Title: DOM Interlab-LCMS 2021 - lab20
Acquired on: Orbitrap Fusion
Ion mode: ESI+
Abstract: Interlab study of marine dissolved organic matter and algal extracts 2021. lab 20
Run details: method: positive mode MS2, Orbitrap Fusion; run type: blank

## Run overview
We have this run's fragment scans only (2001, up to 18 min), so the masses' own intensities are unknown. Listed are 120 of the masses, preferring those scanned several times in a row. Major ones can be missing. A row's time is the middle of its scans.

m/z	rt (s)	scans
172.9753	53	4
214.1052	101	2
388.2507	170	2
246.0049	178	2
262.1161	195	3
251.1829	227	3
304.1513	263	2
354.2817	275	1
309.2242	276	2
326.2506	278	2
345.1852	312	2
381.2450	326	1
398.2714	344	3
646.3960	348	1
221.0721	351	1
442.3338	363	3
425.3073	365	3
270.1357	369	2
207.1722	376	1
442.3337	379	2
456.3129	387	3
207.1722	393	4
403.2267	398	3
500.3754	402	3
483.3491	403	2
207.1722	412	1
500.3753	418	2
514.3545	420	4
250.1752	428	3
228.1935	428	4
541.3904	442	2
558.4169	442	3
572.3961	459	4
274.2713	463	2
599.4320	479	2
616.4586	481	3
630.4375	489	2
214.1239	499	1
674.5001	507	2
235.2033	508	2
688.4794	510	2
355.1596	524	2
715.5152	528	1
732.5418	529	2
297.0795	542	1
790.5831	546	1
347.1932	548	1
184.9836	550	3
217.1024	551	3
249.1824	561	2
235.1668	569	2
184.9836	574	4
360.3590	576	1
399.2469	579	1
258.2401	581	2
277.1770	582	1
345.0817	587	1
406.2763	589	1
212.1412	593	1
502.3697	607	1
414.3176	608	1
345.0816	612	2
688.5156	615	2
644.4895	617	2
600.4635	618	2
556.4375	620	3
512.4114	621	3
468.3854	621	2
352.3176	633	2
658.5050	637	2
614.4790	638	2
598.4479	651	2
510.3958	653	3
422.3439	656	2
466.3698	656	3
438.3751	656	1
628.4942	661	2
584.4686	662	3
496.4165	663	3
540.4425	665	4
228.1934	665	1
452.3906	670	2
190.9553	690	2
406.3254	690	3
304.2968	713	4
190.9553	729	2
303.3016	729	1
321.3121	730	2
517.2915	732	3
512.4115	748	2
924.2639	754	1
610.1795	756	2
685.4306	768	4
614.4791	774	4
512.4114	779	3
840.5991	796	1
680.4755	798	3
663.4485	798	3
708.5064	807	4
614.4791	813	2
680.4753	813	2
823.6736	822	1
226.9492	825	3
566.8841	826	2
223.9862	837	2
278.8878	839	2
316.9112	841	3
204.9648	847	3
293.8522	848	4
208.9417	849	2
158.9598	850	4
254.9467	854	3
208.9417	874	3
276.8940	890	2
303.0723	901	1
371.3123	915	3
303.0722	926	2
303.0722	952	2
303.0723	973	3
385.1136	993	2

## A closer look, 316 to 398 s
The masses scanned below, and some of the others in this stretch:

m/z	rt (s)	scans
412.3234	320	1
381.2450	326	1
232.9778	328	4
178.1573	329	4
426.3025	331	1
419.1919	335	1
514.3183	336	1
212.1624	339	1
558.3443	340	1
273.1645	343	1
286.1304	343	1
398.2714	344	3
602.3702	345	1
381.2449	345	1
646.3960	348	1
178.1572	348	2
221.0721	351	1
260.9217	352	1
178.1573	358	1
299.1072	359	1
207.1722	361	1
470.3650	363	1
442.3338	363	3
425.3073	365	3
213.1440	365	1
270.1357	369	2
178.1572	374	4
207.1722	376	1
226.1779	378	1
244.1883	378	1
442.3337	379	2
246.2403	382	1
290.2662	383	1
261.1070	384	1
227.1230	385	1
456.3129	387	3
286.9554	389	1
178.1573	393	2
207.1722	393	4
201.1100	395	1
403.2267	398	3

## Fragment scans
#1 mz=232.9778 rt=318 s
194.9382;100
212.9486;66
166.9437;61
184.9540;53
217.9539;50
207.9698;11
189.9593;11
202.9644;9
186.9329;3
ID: Likely inorganic or metal-containing ion. (p = 0.80)

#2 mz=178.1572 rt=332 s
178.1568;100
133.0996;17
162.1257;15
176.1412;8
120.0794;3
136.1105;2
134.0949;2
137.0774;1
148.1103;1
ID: Likely formula C12H19N ([M+H]+, ion C12H20N+). (p = 0.98).
Chance of each structure for C12H19N [M+H]+: 2,6-Diisopropylaniline, CC(C)c1cccc(C(C)C)c1N 0.31; other 0.69
Peak assignments: 120.0794 = C8H10N+ (loss of C4H10); 133.0996 = C10H13+ (loss of C2H7N); 134.0949 = C9H12N+ (loss of C3H8); 136.1105 = C9H14N+ (loss of C3H6); 148.1103 = C10H14N+ (loss of C2H6); 162.1257 = C11H16N+ (loss of CH4); 178.1568 = precursor

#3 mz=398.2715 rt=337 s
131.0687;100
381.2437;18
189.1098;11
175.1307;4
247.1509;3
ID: Likely formula C18H36O8 ([M+NH4]+, ion C18H40NO8+). (p = 0.93). Likely class: Organooxygen compounds.
Chance of each structure for C18H36O8 [M+NH4]+: CC(O)COC(C)COC(C)COC(C)COC(C)COC(C)C(=O)O (in silico) 0.14; CC(O)COC(C)COC(C)COC(C)C(=O)OC(C)COC(C)CO 0.05; other 0.81
Peak assignments: 131.0687 = C6H11O3+; 189.1098 = C9H17O4+; 381.2437 = C18H37O8+ (loss of NH3)

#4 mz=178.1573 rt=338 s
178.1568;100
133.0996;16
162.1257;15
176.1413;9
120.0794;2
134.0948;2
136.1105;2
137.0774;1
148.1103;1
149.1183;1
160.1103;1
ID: Likely formula C12H19N ([M+H]+, ion C12H20N+). (p = 0.98).
Chance of each structure for C12H19N [M+H]+: 2,6-Diisopropylaniline, CC(C)c1cccc(C(C)C)c1N 0.31; other 0.69
Peak assignments: 120.0794 = C8H10N+ (loss of C4H10); 133.0996 = C10H13+ (loss of C2H7N); 134.0948 = C9H12N+ (loss of C3H8); 136.1105 = C9H14N+ (loss of C3H6); 148.1103 = C10H14N+ (loss of C2H6); 162.1257 = C11H16N+ (loss of CH4); 178.1568 = precursor

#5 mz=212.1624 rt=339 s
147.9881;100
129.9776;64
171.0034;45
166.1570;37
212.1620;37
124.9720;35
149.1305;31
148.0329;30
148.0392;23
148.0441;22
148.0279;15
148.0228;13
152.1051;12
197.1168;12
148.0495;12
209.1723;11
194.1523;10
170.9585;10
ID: Ion formula probably C12H22NO2+.

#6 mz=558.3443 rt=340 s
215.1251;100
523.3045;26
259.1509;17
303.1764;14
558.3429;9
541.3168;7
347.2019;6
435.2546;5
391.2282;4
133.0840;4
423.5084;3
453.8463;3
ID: Likely formula C25H48O12 ([M+NH4]+, ion C25H52NO12+). (p = 0.95).
Chance of each structure for C25H48O12 [M+NH4]+: O=C(O)CCCCCCCC(=O)OCCOCCOCCOCCOCCOCCOCCOCCO (in silico) 0.13; O=C(CCCCCCCC(=O)OCCOCCOCCOCCO)OCCOCCOCCOCCO (in silico) 0.09; other 0.78
Peak assignments: 215.1251 = C11H19O4+; 259.1509 = C13H23O5+; 303.1764 = C15H27O6+; 523.3045 = C25H47O11+ (loss of H2O + NH3); 541.3168 = C25H49O12+ (loss of NH3); 558.3429 = precursor

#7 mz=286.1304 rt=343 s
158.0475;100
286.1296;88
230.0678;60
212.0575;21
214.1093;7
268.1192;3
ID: Likely formula C11H19N5O2S ([M+H]+, ion C11H20N5O2S+). (p = 0.95).
Chance of each structure for C11H19N5O2S [M+H]+: CSc1nc(NCCC(=O)O)nc(NC(C)(C)C)n1 (in silico) 0.06; CNc1nc(NC(C)(C)C)nc(SCCC(=O)O)n1 0.06; other 0.88
Peak assignments: 212.0575 = C7H10N5OS+ (loss of C4H10O); 214.1093 = C8H16N5S+ (loss of C3H4O2); 230.0678 = C7H12N5O2S+ (loss of C4H8); 286.1296 = precursor

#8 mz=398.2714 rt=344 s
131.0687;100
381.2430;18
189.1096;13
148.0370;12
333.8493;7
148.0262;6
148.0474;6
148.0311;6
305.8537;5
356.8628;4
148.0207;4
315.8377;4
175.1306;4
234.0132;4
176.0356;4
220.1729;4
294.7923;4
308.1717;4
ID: Likely formula C18H36O8 ([M+NH4]+, ion C18H40NO8+). (p = 0.88).
Peak assignments: 131.0687 = C6H11O3+; 189.1096 = C9H17O4+; 381.2430 = C18H37O8+ (loss of NH3)

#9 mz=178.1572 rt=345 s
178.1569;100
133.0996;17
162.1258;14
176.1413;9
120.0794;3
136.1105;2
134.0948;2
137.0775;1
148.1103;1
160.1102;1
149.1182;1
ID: Likely formula C12H19N ([M+H]+, ion C12H20N+). (p = 0.98).
Chance of each structure for C12H19N [M+H]+: 2,6-Diisopropylaniline, CC(C)c1cccc(C(C)C)c1N 0.31; other 0.69
Peak assignments: 120.0794 = C8H10N+ (loss of C4H10); 133.0996 = C10H13+ (loss of C2H7N); 134.0948 = C9H12N+ (loss of C3H8); 136.1105 = C9H14N+ (loss of C3H6); 162.1258 = C11H16N+ (loss of CH4); 178.1569 = precursor

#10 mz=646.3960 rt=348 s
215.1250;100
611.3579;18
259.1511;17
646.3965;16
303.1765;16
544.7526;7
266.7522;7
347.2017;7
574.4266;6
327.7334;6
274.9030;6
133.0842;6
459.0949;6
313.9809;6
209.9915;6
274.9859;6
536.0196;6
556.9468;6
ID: Mass differences fit H2O + NH3 to 611.3579. Fragments with one fitting formula: 133.0842 C6H13O3+.

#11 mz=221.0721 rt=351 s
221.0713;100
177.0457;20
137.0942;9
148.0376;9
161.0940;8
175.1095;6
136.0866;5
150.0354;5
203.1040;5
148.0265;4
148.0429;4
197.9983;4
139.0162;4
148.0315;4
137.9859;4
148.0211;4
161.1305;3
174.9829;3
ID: Ion formula probably C11H13N2OS+.

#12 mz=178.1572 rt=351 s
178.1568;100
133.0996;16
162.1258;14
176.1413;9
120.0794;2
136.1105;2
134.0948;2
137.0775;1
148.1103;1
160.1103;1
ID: Likely formula C12H19N ([M+H]+, ion C12H20N+). (p = 0.98). Likely class: Benzene and substituted derivatives.
Chance of each structure for C12H19N [M+H]+: 2,6-Diisopropylaniline, CC(C)c1cccc(C(C)C)c1N 0.31; other 0.69
Peak assignments: 120.0794 = C8H10N+ (loss of C4H10); 133.0996 = C10H13+ (loss of C2H7N); 134.0948 = C9H12N+ (loss of C3H8); 136.1105 = C9H14N+ (loss of C3H6); 148.1103 = C10H14N+ (loss of C2H6); 162.1258 = C11H16N+ (loss of CH4); 178.1568 = precursor

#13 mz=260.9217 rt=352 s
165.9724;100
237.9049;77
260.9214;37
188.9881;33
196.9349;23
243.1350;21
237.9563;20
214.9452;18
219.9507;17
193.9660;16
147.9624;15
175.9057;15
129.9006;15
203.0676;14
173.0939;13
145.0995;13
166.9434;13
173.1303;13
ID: Not annotated.

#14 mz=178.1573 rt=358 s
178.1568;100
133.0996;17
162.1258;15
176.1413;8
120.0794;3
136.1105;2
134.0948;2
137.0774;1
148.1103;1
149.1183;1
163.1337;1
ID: Likely formula C12H19N ([M+H]+, ion C12H20N+). (p = 0.98). Likely class: Benzene and substituted derivatives.
Chance of each structure for C12H19N [M+H]+: 2,6-Diisopropylaniline, CC(C)c1cccc(C(C)C)c1N 0.31; other 0.69
Peak assignments: 120.0794 = C8H10N+ (loss of C4H10); 133.0996 = C10H13+ (loss of C2H7N); 134.0948 = C9H12N+ (loss of C3H8); 136.1105 = C9H14N+ (loss of C3H6); 148.1103 = C10H14N+ (loss of C2H6); 162.1258 = C11H16N+ (loss of CH4); 178.1568 = precursor

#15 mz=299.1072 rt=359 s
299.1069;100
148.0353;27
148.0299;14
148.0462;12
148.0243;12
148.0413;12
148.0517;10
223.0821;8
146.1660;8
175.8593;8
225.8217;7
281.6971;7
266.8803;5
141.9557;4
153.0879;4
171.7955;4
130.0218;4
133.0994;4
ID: The ion is C12H20NaO7+. Another ion of the same compound would help confirm this.

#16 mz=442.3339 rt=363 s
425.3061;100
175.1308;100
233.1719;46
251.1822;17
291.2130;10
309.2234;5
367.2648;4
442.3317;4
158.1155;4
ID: Likely formula C21H44O8 ([M+NH4]+, ion C21H48NO8+). (p = 0.91).
Peak assignments: 158.1155 = C8H16NO2+; 175.1308 = C9H19O3+; 233.1719 = C12H25O4+; 251.1822 = C12H27O5+; 309.2234 = C15H33O6+; 367.2648 = C18H39O7+ (loss of C3H9NO); 425.3061 = C21H45O8+ (loss of NH3); 442.3317 = precursor

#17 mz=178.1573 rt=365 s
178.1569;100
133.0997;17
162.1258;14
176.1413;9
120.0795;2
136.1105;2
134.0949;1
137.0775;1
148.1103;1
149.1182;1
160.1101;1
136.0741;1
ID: Likely formula C12H19N ([M+H]+, ion C12H20N+). (p = 0.98). Likely class: Benzene and substituted derivatives.
Chance of each structure for C12H19N [M+H]+: 2,6-Diisopropylaniline, CC(C)c1cccc(C(C)C)c1N 0.31; other 0.69
Peak assignments: 120.0795 = C8H10N+ (loss of C4H10); 133.0997 = C10H13+ (loss of C2H7N); 134.0949 = C9H12N+ (loss of C3H8); 136.1105 = C9H14N+ (loss of C3H6); 148.1103 = C10H14N+ (loss of C2H6); 162.1258 = C11H16N+ (loss of CH4); 178.1569 = precursor

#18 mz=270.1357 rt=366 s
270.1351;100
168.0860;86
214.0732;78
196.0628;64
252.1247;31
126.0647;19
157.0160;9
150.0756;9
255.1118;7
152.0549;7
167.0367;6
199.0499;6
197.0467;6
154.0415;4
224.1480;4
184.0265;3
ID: Likely formula C11H19N5OS ([M+H]+, ion C11H20N5OS+). (p = 0.99).
Chance of each structure for C11H19N5OS [M+H]+: CS(=O)c1nc(NC2CC2)nc(NC(C)(C)C)n1 0.49; other 0.51
Peak assignments: 126.0647 = C5H8N3O+; 150.0756 = C6H8N5+; 152.0549 = C5H6N5O+; 154.0415 = C6H8N3S+; 157.0160 = C4H5N4OS+; 167.0367 = C6H7N4S+; 168.0860 = C6H10N5O+; 196.0628 = C7H10N5S+ (loss of C4H10O); 197.0467 = C7H9N4OS+ (loss of C4H11N); 214.0732 = C7H12N5OS+ (loss of C4H8); 224.1480 = C10H18N5O+ (loss of CH2S); 252.1247 = C11H18N5S+ (loss of H2O); 270.1351 = precursor

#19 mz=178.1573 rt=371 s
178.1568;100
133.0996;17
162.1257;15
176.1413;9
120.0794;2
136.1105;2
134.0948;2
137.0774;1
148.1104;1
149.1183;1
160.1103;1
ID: Likely formula C12H19N ([M+H]+, ion C12H20N+). (p = 0.98).
Chance of each structure for C12H19N [M+H]+: 2,6-Diisopropylaniline, CC(C)c1cccc(C(C)C)c1N 0.31; other 0.69
Peak assignments: 120.0794 = C8H10N+ (loss of C4H10); 133.0996 = C10H13+ (loss of C2H7N); 134.0948 = C9H12N+ (loss of C3H8); 136.1105 = C9H14N+ (loss of C3H6); 148.1104 = C10H14N+ (loss of C2H6); 162.1257 = C11H16N+ (loss of CH4); 178.1568 = precursor

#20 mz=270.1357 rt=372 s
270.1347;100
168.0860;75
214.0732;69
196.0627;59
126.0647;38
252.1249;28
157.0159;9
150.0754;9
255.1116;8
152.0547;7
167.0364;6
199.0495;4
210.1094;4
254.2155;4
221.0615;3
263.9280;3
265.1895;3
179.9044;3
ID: Likely formula C11H19N5OS ([M+H]+, ion C11H20N5OS+). (p = 0.98). Likely class: Triazines.
Chance of each structure for C11H19N5OS [M+H]+: CS(=O)c1nc(NC2CC2)nc(NC(C)(C)C)n1 0.49; other 0.51
Peak assignments: 126.0647 = C5H8N3O+; 150.0754 = C6H8N5+; 152.0547 = C5H6N5O+; 157.0159 = C4H5N4OS+; 167.0364 = C6H7N4S+; 168.0860 = C6H10N5O+; 196.0627 = C7H10N5S+ (loss of C4H10O); 214.0732 = C7H12N5OS+ (loss of C4H8); 252.1249 = C11H18N5S+ (loss of H2O); 255.1116 = C10H17N5OS+•; 270.1347 = precursor

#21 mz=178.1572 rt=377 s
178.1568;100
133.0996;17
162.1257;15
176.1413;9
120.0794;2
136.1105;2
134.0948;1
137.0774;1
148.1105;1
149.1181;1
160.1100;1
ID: Likely formula C12H19N ([M+H]+, ion C12H20N+). (p = 0.98).
Chance of each structure for C12H19N [M+H]+: 2,6-Diisopropylaniline, CC(C)c1cccc(C(C)C)c1N 0.31; other 0.69
Peak assignments: 120.0794 = C8H10N+ (loss of C4H10); 133.0996 = C10H13+ (loss of C2H7N); 134.0948 = C9H12N+ (loss of C3H8); 136.1105 = C9H14N+ (loss of C3H6); 148.1105 = C10H14N+ (loss of C2H6); 162.1257 = C11H16N+ (loss of CH4); 178.1568 = precursor

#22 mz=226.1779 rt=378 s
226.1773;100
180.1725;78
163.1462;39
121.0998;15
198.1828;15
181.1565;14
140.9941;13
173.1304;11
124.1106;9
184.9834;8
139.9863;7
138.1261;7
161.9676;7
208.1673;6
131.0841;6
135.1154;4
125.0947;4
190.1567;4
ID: The ion is C13H24NO2+. (p = 1.00).
Peak assignments: 121.0998 = C9H13+; 124.1106 = C8H14N+; 125.0947 = C8H13O+; 131.0841 = C10H11+; 135.1154 = C10H15+ (loss of C3H9NO2); 138.1261 = C9H16N+ (loss of C4H8O2); 163.1462 = C12H19+ (loss of CH5NO2); 173.1304 = C13H17+ (loss of 2 H2O + NH3); 180.1725 = C12H22N+ (loss of CH2O2); 181.1565 = C12H21O+ (loss of CH3NO); 190.1567 = C13H20N+ (loss of 2 H2O); 198.1828 = C12H24NO+ (loss of CO); 208.1673 = C13H22NO+ (loss of H2O); 226.1773 = precursor

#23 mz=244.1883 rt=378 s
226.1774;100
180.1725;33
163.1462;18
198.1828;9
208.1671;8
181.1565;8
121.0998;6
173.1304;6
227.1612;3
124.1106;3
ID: Likely formula C13H25NO3 ([M+H]+, ion C13H26NO3+). (p = 0.96).
Chance of each structure for C13H25NO3 [M+H]+: 13-amino-13-oxotridecanoic acid, NC(=O)CCCCCCCCCCCC(=O)O (in silico) 0.21; other 0.79
Peak assignments: 121.0998 = C9H13+; 163.1462 = C12H19+; 173.1304 = C13H17+; 180.1725 = C12H22N+ (loss of CH2O2 + H2O); 181.1565 = C12H21O+ (loss of CH5NO2); 198.1828 = C12H24NO+ (loss of CH2O2); 208.1671 = C13H22NO+ (loss of 2 H2O); 226.1774 = C13H24NO2+ (loss of H2O)

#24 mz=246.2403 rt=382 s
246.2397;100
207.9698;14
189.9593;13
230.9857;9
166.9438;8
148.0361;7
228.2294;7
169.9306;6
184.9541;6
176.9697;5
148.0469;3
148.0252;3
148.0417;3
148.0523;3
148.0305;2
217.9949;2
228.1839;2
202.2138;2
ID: Likely formula C14H31NO2 ([M+H]+, ion C14H32NO2+).

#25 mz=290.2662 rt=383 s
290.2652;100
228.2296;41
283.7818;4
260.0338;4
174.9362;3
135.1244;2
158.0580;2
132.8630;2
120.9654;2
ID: Ion formula probably C16H36NO3+. (p = 0.85).
Peak assignments: 228.2296 = C14H30NO+ (loss of C2H6O2); 290.2652 = precursor

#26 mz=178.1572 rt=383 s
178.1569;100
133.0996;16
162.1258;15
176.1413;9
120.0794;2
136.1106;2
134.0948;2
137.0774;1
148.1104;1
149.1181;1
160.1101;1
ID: Likely formula C12H19N ([M+H]+, ion C12H20N+). (p = 0.98). Likely class: Benzene and substituted derivatives.
Chance of each structure for C12H19N [M+H]+: 2,6-Diisopropylaniline, CC(C)c1cccc(C(C)C)c1N 0.31; other 0.69
Peak assignments: 120.0794 = C8H10N+ (loss of C4H10); 133.0996 = C10H13+ (loss of C2H7N); 134.0948 = C9H12N+ (loss of C3H8); 136.1106 = C9H14N+ (loss of C3H6); 148.1104 = C10H14N+ (loss of C2H6); 162.1258 = C11H16N+ (loss of CH4); 178.1569 = precursor

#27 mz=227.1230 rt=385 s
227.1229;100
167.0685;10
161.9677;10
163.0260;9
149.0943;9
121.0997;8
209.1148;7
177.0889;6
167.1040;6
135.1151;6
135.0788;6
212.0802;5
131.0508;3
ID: Ion formula probably C10H20NaO4+. Another ion of the same compound would help confirm this.

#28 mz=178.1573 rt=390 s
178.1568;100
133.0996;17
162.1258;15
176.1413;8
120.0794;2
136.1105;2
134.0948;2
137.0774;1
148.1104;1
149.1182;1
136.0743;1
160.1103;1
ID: Likely formula C12H19N ([M+H]+, ion C12H20N+). (p = 0.98).
Chance of each structure for C12H19N [M+H]+: 2,6-Diisopropylaniline, CC(C)c1cccc(C(C)C)c1N 0.31; other 0.69
Peak assignments: 120.0794 = C8H10N+ (loss of C4H10); 133.0996 = C10H13+ (loss of C2H7N); 134.0948 = C9H12N+ (loss of C3H8); 136.1105 = C9H14N+ (loss of C3H6); 148.1104 = C10H14N+ (loss of C2H6); 162.1258 = C11H16N+ (loss of CH4); 178.1568 = precursor

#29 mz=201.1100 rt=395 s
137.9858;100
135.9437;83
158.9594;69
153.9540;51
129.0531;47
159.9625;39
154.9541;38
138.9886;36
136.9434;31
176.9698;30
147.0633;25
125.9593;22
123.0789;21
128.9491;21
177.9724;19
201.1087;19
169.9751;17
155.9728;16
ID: Likely formula C10H16O4 ([M+H]+, ion C10H17O4+). Much of the strong signal is not assigned to this ion.

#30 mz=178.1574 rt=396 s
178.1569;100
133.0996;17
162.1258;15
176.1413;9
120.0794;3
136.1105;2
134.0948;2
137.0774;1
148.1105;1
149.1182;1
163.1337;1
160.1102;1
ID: Likely formula C12H19N ([M+H]+, ion C12H20N+). (p = 0.98).
Chance of each structure for C12H19N [M+H]+: 2,6-Diisopropylaniline, CC(C)c1cccc(C(C)C)c1N 0.31; other 0.69
Peak assignments: 120.0794 = C8H10N+ (loss of C4H10); 133.0996 = C10H13+ (loss of C2H7N); 134.0948 = C9H12N+ (loss of C3H8); 136.1105 = C9H14N+ (loss of C3H6); 148.1105 = C10H14N+ (loss of C2H6); 162.1258 = C11H16N+ (loss of CH4); 178.1569 = precursor

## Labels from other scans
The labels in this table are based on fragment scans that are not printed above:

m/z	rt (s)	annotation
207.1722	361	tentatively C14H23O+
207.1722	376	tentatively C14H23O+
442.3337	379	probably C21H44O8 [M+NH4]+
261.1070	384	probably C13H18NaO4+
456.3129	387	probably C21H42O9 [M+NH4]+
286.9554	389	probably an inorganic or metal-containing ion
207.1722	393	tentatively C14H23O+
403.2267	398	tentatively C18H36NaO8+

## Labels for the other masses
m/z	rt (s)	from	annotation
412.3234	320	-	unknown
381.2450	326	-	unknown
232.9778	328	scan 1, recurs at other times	probably an inorganic or metal-containing ion (perhaps background, or a peak's tail)
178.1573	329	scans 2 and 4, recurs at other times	probably C12H19N [M+H]+ (perhaps background, or a peak's tail)
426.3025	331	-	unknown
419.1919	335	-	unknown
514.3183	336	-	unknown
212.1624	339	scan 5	tentatively C12H22NO2+
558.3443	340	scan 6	probably C25H48O12 [M+NH4]+
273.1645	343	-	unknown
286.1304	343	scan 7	probably C11H19N5O2S [M+H]+
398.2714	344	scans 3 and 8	probably C18H36O8 [M+NH4]+
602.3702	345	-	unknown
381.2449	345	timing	probably [M+H]+ of the molecule that gives 398.2714 (C18H36O8)
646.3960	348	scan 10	unknown
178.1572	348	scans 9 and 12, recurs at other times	probably C12H19N [M+H]+ (perhaps background, or a peak's tail)
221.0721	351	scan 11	tentatively C11H13N2OS+
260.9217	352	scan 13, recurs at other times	unknown (perhaps background, or a peak's tail)
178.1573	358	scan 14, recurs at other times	probably C12H19N [M+H]+ (perhaps background, or a peak's tail)
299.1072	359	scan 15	probably C12H20NaO7+
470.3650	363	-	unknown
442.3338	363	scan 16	probably C21H44O8 [M+NH4]+
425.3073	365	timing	probably [M+H]+ of the molecule that gives 442.3338 (C21H44O8)
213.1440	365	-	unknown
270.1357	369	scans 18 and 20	probably C11H19N5OS [M+H]+
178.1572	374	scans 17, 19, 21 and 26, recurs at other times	probably C12H19N [M+H]+ (perhaps background, or a peak's tail)
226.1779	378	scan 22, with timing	probably [M+H-H2O]+ of the molecule that gives 244.1883 (C13H25NO3)
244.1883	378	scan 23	probably C13H25NO3 [M+H]+
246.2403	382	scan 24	probably C14H31NO2 [M+H]+
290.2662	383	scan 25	tentatively C16H36NO3+
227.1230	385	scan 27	tentatively C10H20NaO4+
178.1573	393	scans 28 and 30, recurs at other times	probably C12H19N [M+H]+ (perhaps background, or a peak's tail)
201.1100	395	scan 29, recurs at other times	probably C10H16O4 [M+H]+ (the spectrum may be mixed) (perhaps background, or a peak's tail)

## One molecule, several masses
- At 344 s, 2 masses probably come from one molecule, C18H36O8: 398.2714 [M+NH4]+ and 381.2449 [M+H]+.
- At 363 s, 2 masses probably come from one molecule, C21H44O8: 442.3338 [M+NH4]+ and 425.3073 [M+H]+.
- At 378 s, 2 masses probably come from one molecule, C13H25NO3: 244.1883 [M+H]+ and 226.1779 [M+H-H2O]+.